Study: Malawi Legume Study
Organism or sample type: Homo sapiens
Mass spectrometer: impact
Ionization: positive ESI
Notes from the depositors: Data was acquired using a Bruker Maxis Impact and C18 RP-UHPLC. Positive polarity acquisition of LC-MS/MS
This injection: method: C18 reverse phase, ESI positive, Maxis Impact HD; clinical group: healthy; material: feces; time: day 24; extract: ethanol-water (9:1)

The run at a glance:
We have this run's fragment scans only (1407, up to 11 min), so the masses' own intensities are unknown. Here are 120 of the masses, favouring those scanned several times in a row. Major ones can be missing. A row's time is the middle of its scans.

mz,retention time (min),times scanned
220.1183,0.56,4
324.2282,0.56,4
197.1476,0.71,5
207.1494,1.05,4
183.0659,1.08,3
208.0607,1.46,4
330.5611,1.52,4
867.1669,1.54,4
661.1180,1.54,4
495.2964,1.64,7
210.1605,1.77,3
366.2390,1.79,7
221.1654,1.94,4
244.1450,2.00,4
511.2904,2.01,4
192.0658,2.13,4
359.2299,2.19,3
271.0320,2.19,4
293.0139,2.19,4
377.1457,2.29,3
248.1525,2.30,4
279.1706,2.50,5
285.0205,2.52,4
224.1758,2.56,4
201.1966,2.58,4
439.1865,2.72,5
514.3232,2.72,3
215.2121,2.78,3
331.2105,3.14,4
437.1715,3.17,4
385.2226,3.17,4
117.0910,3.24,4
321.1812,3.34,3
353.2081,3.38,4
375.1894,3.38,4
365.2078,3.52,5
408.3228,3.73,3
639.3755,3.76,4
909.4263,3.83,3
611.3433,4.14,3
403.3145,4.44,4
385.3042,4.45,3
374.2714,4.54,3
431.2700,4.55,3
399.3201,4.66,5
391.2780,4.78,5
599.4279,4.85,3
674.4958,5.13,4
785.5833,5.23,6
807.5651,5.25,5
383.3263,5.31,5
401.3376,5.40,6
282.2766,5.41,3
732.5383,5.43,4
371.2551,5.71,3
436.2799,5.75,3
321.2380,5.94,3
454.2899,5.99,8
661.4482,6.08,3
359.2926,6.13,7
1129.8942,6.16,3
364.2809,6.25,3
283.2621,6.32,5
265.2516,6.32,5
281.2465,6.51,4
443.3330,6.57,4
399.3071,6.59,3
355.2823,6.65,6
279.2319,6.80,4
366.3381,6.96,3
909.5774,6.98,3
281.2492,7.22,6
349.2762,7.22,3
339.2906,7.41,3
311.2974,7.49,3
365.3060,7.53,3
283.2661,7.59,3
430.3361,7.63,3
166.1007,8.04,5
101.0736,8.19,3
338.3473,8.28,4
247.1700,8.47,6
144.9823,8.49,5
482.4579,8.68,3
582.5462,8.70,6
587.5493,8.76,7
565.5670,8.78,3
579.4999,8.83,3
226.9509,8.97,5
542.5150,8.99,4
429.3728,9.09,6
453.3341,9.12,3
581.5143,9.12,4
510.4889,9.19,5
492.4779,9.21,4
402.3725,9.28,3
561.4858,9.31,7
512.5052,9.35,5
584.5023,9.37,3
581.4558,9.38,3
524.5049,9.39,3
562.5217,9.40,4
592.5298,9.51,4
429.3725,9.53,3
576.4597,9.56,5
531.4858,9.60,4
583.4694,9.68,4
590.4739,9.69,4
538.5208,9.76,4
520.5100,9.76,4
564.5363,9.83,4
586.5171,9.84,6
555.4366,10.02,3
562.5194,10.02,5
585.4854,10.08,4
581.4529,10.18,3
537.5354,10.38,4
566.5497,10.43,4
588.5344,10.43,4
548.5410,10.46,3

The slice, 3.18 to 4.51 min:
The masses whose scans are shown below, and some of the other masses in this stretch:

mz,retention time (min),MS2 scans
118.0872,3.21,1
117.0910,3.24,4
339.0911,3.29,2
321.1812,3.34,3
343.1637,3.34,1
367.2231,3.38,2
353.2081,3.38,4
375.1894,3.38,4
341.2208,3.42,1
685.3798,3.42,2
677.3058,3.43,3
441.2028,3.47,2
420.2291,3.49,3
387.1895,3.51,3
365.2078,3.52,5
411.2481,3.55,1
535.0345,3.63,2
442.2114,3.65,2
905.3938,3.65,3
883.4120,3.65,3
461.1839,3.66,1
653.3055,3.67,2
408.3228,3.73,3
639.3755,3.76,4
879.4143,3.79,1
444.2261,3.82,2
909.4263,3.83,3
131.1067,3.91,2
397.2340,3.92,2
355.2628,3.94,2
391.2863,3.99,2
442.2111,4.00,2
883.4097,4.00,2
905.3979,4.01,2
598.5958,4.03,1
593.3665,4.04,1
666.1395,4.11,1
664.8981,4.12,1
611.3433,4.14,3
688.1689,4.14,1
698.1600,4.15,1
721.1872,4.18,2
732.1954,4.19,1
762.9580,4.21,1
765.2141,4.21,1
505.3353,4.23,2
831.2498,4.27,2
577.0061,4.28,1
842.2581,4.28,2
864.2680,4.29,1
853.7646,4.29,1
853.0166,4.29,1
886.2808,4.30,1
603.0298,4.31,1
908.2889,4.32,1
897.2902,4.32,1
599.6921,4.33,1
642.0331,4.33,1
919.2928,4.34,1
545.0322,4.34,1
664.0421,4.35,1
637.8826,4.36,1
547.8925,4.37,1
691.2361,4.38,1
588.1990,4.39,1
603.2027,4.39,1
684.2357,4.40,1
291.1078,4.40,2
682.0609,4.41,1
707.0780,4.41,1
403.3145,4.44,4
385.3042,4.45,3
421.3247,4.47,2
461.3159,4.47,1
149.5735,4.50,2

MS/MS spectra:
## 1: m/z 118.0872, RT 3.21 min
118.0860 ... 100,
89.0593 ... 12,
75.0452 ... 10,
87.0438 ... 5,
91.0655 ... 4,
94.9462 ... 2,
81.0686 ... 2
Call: Tentative composition C5H12NO2+.

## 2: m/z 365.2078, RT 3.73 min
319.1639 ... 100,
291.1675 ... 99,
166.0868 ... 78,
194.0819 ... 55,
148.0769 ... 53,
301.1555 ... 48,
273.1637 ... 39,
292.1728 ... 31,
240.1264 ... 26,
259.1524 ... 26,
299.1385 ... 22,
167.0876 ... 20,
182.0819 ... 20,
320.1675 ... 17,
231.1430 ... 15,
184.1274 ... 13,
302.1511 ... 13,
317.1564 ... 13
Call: Tentative composition C19H29N2O5+. Estimated probability 0.53.
Fragment ions:
m/z 319.1639 C17H23N2O4+
m/z 301.1555 C17H21N2O3+
m/z 299.1385 C17H19N2O3+
m/z 291.1675 C16H23N2O3+
m/z 259.1524 C13H23O5+
Chance of each structure for C19H28N2O5 [M+H]+:
CCOC(=O)C12CC(=O)C3CC(O)CN3C(=O)N(C)CCCC=CC1C2 0.07
CCOC(=O)N1CCC2(CC1)OC(=O)C(C)=C2C(=O)NC1CCCCC1 0.04
not listed 0.89

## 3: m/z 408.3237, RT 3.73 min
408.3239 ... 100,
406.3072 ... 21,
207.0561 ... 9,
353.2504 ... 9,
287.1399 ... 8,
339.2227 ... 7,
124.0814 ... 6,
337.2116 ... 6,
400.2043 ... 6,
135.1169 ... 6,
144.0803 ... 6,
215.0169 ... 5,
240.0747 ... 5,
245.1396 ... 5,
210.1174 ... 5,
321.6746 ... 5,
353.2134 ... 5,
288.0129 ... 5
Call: By mass alone: 144.0803 C10H10N+, 135.1169 C10H15+.

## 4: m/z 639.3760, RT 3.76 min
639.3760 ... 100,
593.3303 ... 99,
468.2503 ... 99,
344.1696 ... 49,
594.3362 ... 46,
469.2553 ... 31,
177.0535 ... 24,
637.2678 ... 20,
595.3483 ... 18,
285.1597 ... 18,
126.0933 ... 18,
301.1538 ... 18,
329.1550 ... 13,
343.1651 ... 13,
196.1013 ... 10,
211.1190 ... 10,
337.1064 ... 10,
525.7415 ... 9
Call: Likely formula C35H50N4O7 ([M+H]+, ion C35H51N4O7+). Estimated probability 0.87. Class: Tetrapyrroles and derivatives. This scan alone may not settle the call.
Fragment ions:
m/z 639.3760 C35H51N4O7+ (precursor)
m/z 595.3483 C33H47N4O6+
m/z 593.3303 C33H45N4O6+
m/z 468.2503 C26H34N3O5+
m/z 344.1696 C16H26NO7+
m/z 301.1538 C17H21N2O3+
m/z 285.1597 C17H21N2O2+
m/z 177.0535 C10H9O3+

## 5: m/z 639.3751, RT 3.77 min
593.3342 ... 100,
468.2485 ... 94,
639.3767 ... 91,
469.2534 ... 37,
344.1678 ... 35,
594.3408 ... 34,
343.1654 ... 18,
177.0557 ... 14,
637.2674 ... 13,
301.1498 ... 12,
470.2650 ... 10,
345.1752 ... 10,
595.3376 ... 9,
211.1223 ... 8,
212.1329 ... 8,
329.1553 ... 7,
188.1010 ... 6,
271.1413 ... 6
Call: Likely formula C35H50N4O7 ([M+H]+, ion C35H51N4O7+). Estimated probability 0.88. Class: Tetrapyrroles and derivatives.
Fragment ions:
m/z 639.3767 C35H51N4O7+ (precursor)
m/z 593.3342 C33H45N4O6+
m/z 470.2650 C26H36N3O5+
m/z 468.2485 C26H34N3O5+
m/z 345.1752 C14H25N4O6+
m/z 344.1678 C16H26NO7+
m/z 329.1553 C16H25O7+
m/z 301.1498 C12H21N4O5+
m/z 271.1413 C16H19N2O2+
m/z 211.1223 C14H15N2+
m/z 188.1010 C7H14N3O3+

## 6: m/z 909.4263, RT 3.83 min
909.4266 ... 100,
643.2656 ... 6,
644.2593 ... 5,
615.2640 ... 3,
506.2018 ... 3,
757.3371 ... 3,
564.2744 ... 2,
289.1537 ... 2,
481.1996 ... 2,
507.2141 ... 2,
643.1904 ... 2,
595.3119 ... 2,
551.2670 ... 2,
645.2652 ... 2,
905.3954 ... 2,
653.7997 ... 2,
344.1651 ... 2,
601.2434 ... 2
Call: Tentative composition C50H61N4O12+. This ion alone may not settle the call. Estimated probability 0.52.
Fragment ions:
m/z 909.4266 C50H61N4O12+ (precursor)
m/z 643.1904 C34H31N2O11+
m/z 289.1537 C16H21N2O3+

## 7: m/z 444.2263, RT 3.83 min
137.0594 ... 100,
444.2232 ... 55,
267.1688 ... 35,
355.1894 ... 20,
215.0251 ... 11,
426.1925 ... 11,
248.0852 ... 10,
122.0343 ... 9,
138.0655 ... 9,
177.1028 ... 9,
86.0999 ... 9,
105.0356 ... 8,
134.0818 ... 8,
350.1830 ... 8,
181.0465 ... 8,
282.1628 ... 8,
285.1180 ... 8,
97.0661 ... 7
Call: Candidate ion formulas, none certain: C20H35N3O6P+, score 0.10.

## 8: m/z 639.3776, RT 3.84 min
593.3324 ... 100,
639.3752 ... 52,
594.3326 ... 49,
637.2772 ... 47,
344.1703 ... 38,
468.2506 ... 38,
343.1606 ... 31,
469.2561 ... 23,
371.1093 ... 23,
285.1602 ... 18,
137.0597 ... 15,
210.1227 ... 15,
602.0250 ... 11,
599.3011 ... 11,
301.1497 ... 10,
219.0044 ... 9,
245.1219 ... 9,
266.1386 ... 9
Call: Likely formula C35H50N4O7 ([M+H]+, ion C35H51N4O7+). Estimated probability 0.86. Class: Tetrapyrroles and derivatives. This scan alone may not settle the call.
Fragment ions:
m/z 639.3752 C35H51N4O7+ (precursor)
m/z 593.3324 C33H45N4O6+
m/z 469.2561 C28H37O6+
m/z 468.2506 C26H34N3O5+
m/z 371.1093 C20H19O7+
m/z 344.1703 C16H26NO7+
m/z 343.1606 C14H23N4O6+
m/z 301.1497 C12H21N4O5+
m/z 266.1386 C14H20NO4+
m/z 245.1219 C9H17N4O4+
m/z 210.1227 C10H16N3O2+
m/z 137.0597 C8H9O2+

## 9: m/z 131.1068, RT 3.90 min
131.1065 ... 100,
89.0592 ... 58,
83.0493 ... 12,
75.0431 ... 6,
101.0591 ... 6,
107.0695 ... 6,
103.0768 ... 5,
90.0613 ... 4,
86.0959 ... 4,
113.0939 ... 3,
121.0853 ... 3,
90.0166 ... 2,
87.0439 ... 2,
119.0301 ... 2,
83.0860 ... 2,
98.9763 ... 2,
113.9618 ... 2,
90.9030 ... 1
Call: Likely formula C7H14O2 ([M+H]+, ion C7H15O2+). This scan alone may not settle the call. Estimated probability 0.92.
Fragment ions:
m/z 131.1065 C7H15O2+ (precursor)
m/z 101.0591 C5H9O2+
m/z 83.0493 C5H7O+
m/z 75.0431 C3H7O2+
Chance of each structure for C7H14O2 [M+H]+:
Heptanoate, CCCCCCC(=O)O 0.32
2-methylhexanoic acid, CCCCC(C)C(=O)O 0.05
5-methylhexanoic acid, CC(C)CCCC(=O)O 0.04
CCCC(C)CC(=O)O 0.04
Methyl hexanoate, CCCCCC(=O)OC 0.03
not listed 0.52

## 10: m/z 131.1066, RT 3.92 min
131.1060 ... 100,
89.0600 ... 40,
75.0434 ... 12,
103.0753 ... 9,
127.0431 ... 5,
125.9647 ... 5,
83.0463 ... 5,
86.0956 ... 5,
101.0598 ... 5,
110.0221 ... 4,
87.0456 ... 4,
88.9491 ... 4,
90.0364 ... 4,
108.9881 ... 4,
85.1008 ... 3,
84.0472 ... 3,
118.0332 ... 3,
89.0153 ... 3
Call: Neutral losses: C2H4 to 103.0753, C3H6 to 89.0600, C4H8 to 75.0434. By mass alone: 101.0598 C5H9O2+, 89.0600 C4H9O2+, 85.1008 C6H13+, 75.0434 C3H7O2+. Commonly read as 89.0600 (polyethylene glycol unit), though other structures fit.

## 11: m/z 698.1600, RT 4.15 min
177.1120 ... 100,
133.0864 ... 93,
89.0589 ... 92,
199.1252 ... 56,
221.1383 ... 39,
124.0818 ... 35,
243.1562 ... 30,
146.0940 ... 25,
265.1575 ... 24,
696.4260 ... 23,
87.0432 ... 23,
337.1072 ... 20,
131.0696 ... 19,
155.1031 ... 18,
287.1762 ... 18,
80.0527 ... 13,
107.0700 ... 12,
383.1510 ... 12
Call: By mass alone: 107.0700 C4H11O3+, 89.0589 C4H9O2+, 87.0432 C4H7O2+. Commonly read as 89.0589 (polyethylene glycol unit), though other structures fit.

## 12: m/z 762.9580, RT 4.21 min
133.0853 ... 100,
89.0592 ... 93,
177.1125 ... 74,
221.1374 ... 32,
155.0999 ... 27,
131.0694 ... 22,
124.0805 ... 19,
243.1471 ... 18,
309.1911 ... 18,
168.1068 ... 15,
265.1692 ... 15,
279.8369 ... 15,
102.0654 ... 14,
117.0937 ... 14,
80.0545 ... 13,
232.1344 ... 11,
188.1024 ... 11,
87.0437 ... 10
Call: By mass alone: 89.0592 C4H9O2+, 87.0437 C4H7O2+. Commonly read as 89.0592 (polyethylene glycol unit), though other structures fit.

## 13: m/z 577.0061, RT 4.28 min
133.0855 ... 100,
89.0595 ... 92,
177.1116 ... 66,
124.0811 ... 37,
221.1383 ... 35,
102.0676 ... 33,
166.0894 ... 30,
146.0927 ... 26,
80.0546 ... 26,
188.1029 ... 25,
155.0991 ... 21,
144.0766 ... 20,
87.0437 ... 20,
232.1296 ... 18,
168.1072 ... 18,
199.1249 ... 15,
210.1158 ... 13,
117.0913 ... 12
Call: By mass alone: 117.0913 C6H13O2+, 89.0595 C4H9O2+, 87.0437 C4H7O2+. Commonly read as 89.0595 (polyethylene glycol unit), though other structures fit.

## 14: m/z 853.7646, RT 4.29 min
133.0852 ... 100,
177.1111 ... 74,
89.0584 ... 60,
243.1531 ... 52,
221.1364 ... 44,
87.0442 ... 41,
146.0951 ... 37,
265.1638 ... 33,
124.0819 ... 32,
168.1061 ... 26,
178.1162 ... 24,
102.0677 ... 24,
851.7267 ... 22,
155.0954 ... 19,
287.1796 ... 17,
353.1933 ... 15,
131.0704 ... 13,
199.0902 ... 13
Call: By mass alone: 89.0584 C4H9O2+, 87.0442 C4H7O2+. Commonly read as 89.0584 (polyethylene glycol unit), though other structures fit.

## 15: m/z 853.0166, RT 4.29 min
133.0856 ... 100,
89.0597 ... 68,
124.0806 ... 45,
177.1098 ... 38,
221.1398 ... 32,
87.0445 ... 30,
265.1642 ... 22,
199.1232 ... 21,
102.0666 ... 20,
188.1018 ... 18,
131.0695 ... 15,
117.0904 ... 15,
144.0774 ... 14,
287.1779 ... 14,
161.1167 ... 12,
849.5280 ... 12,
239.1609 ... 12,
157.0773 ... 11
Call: By mass alone: 89.0597 C4H9O2+, 87.0445 C4H7O2+. Commonly read as 89.0597 (polyethylene glycol unit), though other structures fit.

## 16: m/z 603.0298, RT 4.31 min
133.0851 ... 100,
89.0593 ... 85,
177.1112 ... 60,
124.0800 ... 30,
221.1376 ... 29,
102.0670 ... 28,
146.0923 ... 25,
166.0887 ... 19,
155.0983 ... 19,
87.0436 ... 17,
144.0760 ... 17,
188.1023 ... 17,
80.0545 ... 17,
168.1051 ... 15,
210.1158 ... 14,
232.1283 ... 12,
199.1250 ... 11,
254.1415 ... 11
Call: By mass alone: 89.0593 C4H9O2+, 87.0436 C4H7O2+. Commonly read as 89.0593 (polyethylene glycol unit), though other structures fit.

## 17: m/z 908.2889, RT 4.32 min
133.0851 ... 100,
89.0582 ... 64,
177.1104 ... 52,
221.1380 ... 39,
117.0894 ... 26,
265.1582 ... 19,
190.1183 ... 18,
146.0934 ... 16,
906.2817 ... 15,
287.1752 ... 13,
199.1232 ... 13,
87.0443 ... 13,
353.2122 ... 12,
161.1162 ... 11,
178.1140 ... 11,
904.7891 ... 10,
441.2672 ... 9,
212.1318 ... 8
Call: By mass alone: 89.0582 C4H9O2+, 87.0443 C4H7O2+. Commonly read as 89.0582 (polyethylene glycol unit), though other structures fit.

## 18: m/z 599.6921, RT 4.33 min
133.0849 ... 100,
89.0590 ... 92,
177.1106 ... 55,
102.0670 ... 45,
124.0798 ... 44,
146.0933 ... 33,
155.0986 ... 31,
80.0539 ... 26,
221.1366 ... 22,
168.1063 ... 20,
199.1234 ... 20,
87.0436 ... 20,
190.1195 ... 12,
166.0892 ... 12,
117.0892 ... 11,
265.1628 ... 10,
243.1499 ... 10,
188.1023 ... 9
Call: By mass alone: 89.0590 C4H9O2+, 87.0436 C4H7O2+. Commonly read as 89.0590 (polyethylene glycol unit), though other structures fit.

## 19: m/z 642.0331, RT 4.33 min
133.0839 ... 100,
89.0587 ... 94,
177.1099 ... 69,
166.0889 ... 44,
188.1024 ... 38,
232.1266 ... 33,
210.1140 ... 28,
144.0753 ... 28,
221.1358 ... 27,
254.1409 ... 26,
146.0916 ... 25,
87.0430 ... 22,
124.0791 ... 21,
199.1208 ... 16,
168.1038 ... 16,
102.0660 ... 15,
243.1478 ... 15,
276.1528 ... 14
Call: By mass alone: 144.0753 C5H10N3O2+, 89.0587 C4H9O2+, 87.0430 C4H7O2+. Commonly read as 89.0587 (polyethylene glycol unit), though other structures fit.

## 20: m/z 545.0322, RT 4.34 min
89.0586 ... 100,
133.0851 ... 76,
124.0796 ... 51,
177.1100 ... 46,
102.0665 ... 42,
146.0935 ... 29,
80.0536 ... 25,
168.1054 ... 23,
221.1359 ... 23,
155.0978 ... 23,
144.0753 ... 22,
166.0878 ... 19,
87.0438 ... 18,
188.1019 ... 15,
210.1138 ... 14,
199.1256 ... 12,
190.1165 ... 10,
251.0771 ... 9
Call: By mass alone: 144.0753 C5H10N3O2+, 89.0586 C4H9O2+, 87.0438 C4H7O2+. Commonly read as 89.0586 (polyethylene glycol unit), though other structures fit.

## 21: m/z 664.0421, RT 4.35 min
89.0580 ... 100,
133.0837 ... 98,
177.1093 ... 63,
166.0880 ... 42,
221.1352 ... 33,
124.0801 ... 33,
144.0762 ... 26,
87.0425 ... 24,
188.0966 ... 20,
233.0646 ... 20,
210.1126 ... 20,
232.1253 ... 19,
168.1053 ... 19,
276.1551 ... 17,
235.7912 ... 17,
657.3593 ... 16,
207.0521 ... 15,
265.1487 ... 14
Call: By mass alone: 89.0580 C4H9O2+, 87.0425 C4H7O2+. Commonly read as 89.0580 (polyethylene glycol unit), though other structures fit.

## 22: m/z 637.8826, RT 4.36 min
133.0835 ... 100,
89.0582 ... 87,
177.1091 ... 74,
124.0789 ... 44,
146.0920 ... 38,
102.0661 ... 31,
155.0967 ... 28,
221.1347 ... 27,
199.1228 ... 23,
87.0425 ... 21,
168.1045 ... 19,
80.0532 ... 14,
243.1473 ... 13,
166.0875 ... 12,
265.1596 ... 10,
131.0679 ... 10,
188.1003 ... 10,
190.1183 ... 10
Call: By mass alone: 89.0582 C4H9O2+, 87.0425 C4H7O2+. Commonly read as 89.0582 (polyethylene glycol unit), though other structures fit.

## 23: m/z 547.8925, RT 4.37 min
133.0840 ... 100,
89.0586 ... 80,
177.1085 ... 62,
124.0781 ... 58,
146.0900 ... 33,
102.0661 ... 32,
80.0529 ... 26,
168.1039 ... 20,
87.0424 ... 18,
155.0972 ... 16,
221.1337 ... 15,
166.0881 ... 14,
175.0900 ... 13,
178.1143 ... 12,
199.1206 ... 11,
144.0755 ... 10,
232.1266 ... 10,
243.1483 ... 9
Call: By mass alone: 89.0586 C4H9O2+, 87.0424 C4H7O2+. Commonly read as 89.0586 (polyethylene glycol unit), though other structures fit.

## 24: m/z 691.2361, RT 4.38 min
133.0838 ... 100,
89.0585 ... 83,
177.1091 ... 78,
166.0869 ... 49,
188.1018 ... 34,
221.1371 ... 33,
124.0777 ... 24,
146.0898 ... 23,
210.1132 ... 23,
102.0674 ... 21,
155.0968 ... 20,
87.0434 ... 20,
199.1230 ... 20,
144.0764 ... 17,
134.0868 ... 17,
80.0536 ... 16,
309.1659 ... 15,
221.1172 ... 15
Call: By mass alone: 89.0585 C4H9O2+, 87.0434 C4H7O2+. Commonly read as 89.0585 (polyethylene glycol unit), though other structures fit.

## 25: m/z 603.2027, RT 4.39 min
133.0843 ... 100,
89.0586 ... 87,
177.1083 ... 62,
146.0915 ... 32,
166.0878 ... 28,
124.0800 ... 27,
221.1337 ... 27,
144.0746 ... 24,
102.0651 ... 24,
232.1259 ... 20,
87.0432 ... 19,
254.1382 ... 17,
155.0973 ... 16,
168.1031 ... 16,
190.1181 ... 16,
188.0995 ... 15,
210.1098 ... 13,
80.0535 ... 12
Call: By mass alone: 89.0586 C4H9O2+, 87.0432 C4H7O2+. Commonly read as 89.0586 (polyethylene glycol unit), though other structures fit.

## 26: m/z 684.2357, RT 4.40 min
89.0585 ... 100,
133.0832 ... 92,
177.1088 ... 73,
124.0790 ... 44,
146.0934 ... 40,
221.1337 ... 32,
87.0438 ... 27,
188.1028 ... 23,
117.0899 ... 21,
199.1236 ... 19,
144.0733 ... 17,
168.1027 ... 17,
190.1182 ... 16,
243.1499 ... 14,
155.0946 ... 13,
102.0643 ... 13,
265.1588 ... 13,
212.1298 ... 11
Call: By mass alone: 89.0585 C4H9O2+, 87.0438 C4H7O2+. Commonly read as 89.0585 (polyethylene glycol unit), though other structures fit.

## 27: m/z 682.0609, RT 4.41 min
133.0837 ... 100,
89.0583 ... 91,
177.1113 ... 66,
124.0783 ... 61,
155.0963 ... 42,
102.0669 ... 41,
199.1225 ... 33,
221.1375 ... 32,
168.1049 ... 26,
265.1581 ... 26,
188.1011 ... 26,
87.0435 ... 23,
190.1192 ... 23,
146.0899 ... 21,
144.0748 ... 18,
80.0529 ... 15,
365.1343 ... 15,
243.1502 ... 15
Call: By mass alone: 144.0748 C5H10N3O2+, 89.0583 C4H9O2+, 87.0435 C4H7O2+. Commonly read as 89.0583 (polyethylene glycol unit), though other structures fit.

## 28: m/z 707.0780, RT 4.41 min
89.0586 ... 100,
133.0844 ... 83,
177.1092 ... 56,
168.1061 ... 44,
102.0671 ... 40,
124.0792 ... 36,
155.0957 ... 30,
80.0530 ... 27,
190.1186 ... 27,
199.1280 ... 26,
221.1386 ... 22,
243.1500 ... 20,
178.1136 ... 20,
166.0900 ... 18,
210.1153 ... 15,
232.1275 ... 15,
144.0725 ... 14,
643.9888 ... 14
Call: By mass alone: 89.0586 C4H9O2+. Commonly read as 89.0586 (polyethylene glycol unit), though other structures fit.

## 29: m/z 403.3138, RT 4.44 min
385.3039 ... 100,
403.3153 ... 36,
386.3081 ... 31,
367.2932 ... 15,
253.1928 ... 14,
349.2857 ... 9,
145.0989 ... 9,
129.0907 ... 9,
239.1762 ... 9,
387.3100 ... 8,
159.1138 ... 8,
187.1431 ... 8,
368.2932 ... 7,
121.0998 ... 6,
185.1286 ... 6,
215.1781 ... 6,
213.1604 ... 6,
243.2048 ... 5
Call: Tentative composition C21H43N2O5+. This scan alone may not settle the call. Estimated probability 0.66.
Fragment ions:
m/z 403.3153 C21H43N2O5+ (precursor)
m/z 385.3039 C21H41N2O4+
m/z 367.2932 C21H39N2O3+
m/z 349.2857 C21H37N2O2+
m/z 243.2048 C13H27N2O2+
m/z 215.1781 C16H23+
m/z 213.1604 C11H21N2O2+
m/z 187.1431 C9H19N2O2+
m/z 185.1286 C9H17N2O2+
m/z 129.0907 C7H13O2+
m/z 121.0998 C9H13+

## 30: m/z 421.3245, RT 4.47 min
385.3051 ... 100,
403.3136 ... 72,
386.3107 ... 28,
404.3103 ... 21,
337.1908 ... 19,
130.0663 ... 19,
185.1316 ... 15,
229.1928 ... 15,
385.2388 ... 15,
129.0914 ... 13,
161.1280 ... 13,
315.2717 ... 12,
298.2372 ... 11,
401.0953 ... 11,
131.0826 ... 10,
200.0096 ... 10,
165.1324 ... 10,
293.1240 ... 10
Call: Neutral losses: H2O to 403.3136. By mass alone: 129.0914 C7H13O2+. Candidate ion formulas, none certain: C26H46O2P+, score 0.16; C21H45N2O6+, score 0.08.

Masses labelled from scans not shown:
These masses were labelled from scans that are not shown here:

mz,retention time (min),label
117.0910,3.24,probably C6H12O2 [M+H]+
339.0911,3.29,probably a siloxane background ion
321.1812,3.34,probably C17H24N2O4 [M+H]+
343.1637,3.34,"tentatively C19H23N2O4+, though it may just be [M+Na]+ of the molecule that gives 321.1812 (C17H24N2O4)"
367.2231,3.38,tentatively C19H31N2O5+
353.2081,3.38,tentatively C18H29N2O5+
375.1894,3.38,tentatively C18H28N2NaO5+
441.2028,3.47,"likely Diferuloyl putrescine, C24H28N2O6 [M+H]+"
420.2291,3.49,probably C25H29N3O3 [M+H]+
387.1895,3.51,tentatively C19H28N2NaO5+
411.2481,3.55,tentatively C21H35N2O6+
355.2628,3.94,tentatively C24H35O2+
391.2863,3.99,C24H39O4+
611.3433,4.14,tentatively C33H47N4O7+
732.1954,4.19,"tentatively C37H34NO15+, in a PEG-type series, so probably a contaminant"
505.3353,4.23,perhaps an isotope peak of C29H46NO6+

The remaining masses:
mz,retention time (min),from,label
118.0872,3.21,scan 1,tentatively C5H12NO2+
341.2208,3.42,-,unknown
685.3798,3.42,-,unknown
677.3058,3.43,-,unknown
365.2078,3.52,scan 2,tentatively C19H29N2O5+
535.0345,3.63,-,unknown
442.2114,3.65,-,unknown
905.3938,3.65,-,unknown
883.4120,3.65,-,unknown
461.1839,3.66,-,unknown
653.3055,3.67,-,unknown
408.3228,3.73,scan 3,unknown
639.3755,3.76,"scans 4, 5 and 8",probably C35H50N4O7 [M+H]+
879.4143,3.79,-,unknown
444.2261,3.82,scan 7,unknown
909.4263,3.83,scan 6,tentatively C50H61N4O12+
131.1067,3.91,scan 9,probably C7H14O2 [M+H]+
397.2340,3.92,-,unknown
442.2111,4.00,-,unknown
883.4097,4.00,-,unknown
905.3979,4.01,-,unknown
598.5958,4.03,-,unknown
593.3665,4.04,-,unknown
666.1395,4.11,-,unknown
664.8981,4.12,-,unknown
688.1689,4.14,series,"probably an ethoxylated polymer, in a series 44.026 Da apart in neutral mass"
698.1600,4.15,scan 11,unknown
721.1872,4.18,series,"probably an ethoxylated polymer, in a series 44.026 Da apart in neutral mass"
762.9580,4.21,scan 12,unknown
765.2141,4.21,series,"probably an ethoxylated polymer, in a series 44.026 Da apart in neutral mass"
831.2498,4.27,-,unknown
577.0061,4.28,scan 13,unknown
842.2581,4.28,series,"probably an ethoxylated polymer, in a series 44.026 Da apart in neutral mass"
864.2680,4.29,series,"probably an ethoxylated polymer, in a series 44.026 Da apart in neutral mass"
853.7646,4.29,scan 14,unknown
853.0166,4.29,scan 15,unknown
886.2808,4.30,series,"probably an ethoxylated polymer, in a series 44.026 Da apart in neutral mass"
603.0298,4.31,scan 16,unknown
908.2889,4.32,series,"probably an ethoxylated polymer, in a series 44.026 Da apart in neutral mass"
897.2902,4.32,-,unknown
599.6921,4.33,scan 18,unknown
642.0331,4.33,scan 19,unknown
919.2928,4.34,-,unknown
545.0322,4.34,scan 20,unknown
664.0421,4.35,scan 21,unknown
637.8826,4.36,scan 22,unknown
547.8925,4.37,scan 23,unknown
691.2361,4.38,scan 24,unknown
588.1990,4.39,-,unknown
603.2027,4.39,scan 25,unknown
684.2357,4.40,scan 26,unknown
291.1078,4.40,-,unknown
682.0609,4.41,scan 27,unknown
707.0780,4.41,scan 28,unknown
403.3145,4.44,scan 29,tentatively C21H43N2O5+
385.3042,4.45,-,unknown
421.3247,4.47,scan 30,unknown
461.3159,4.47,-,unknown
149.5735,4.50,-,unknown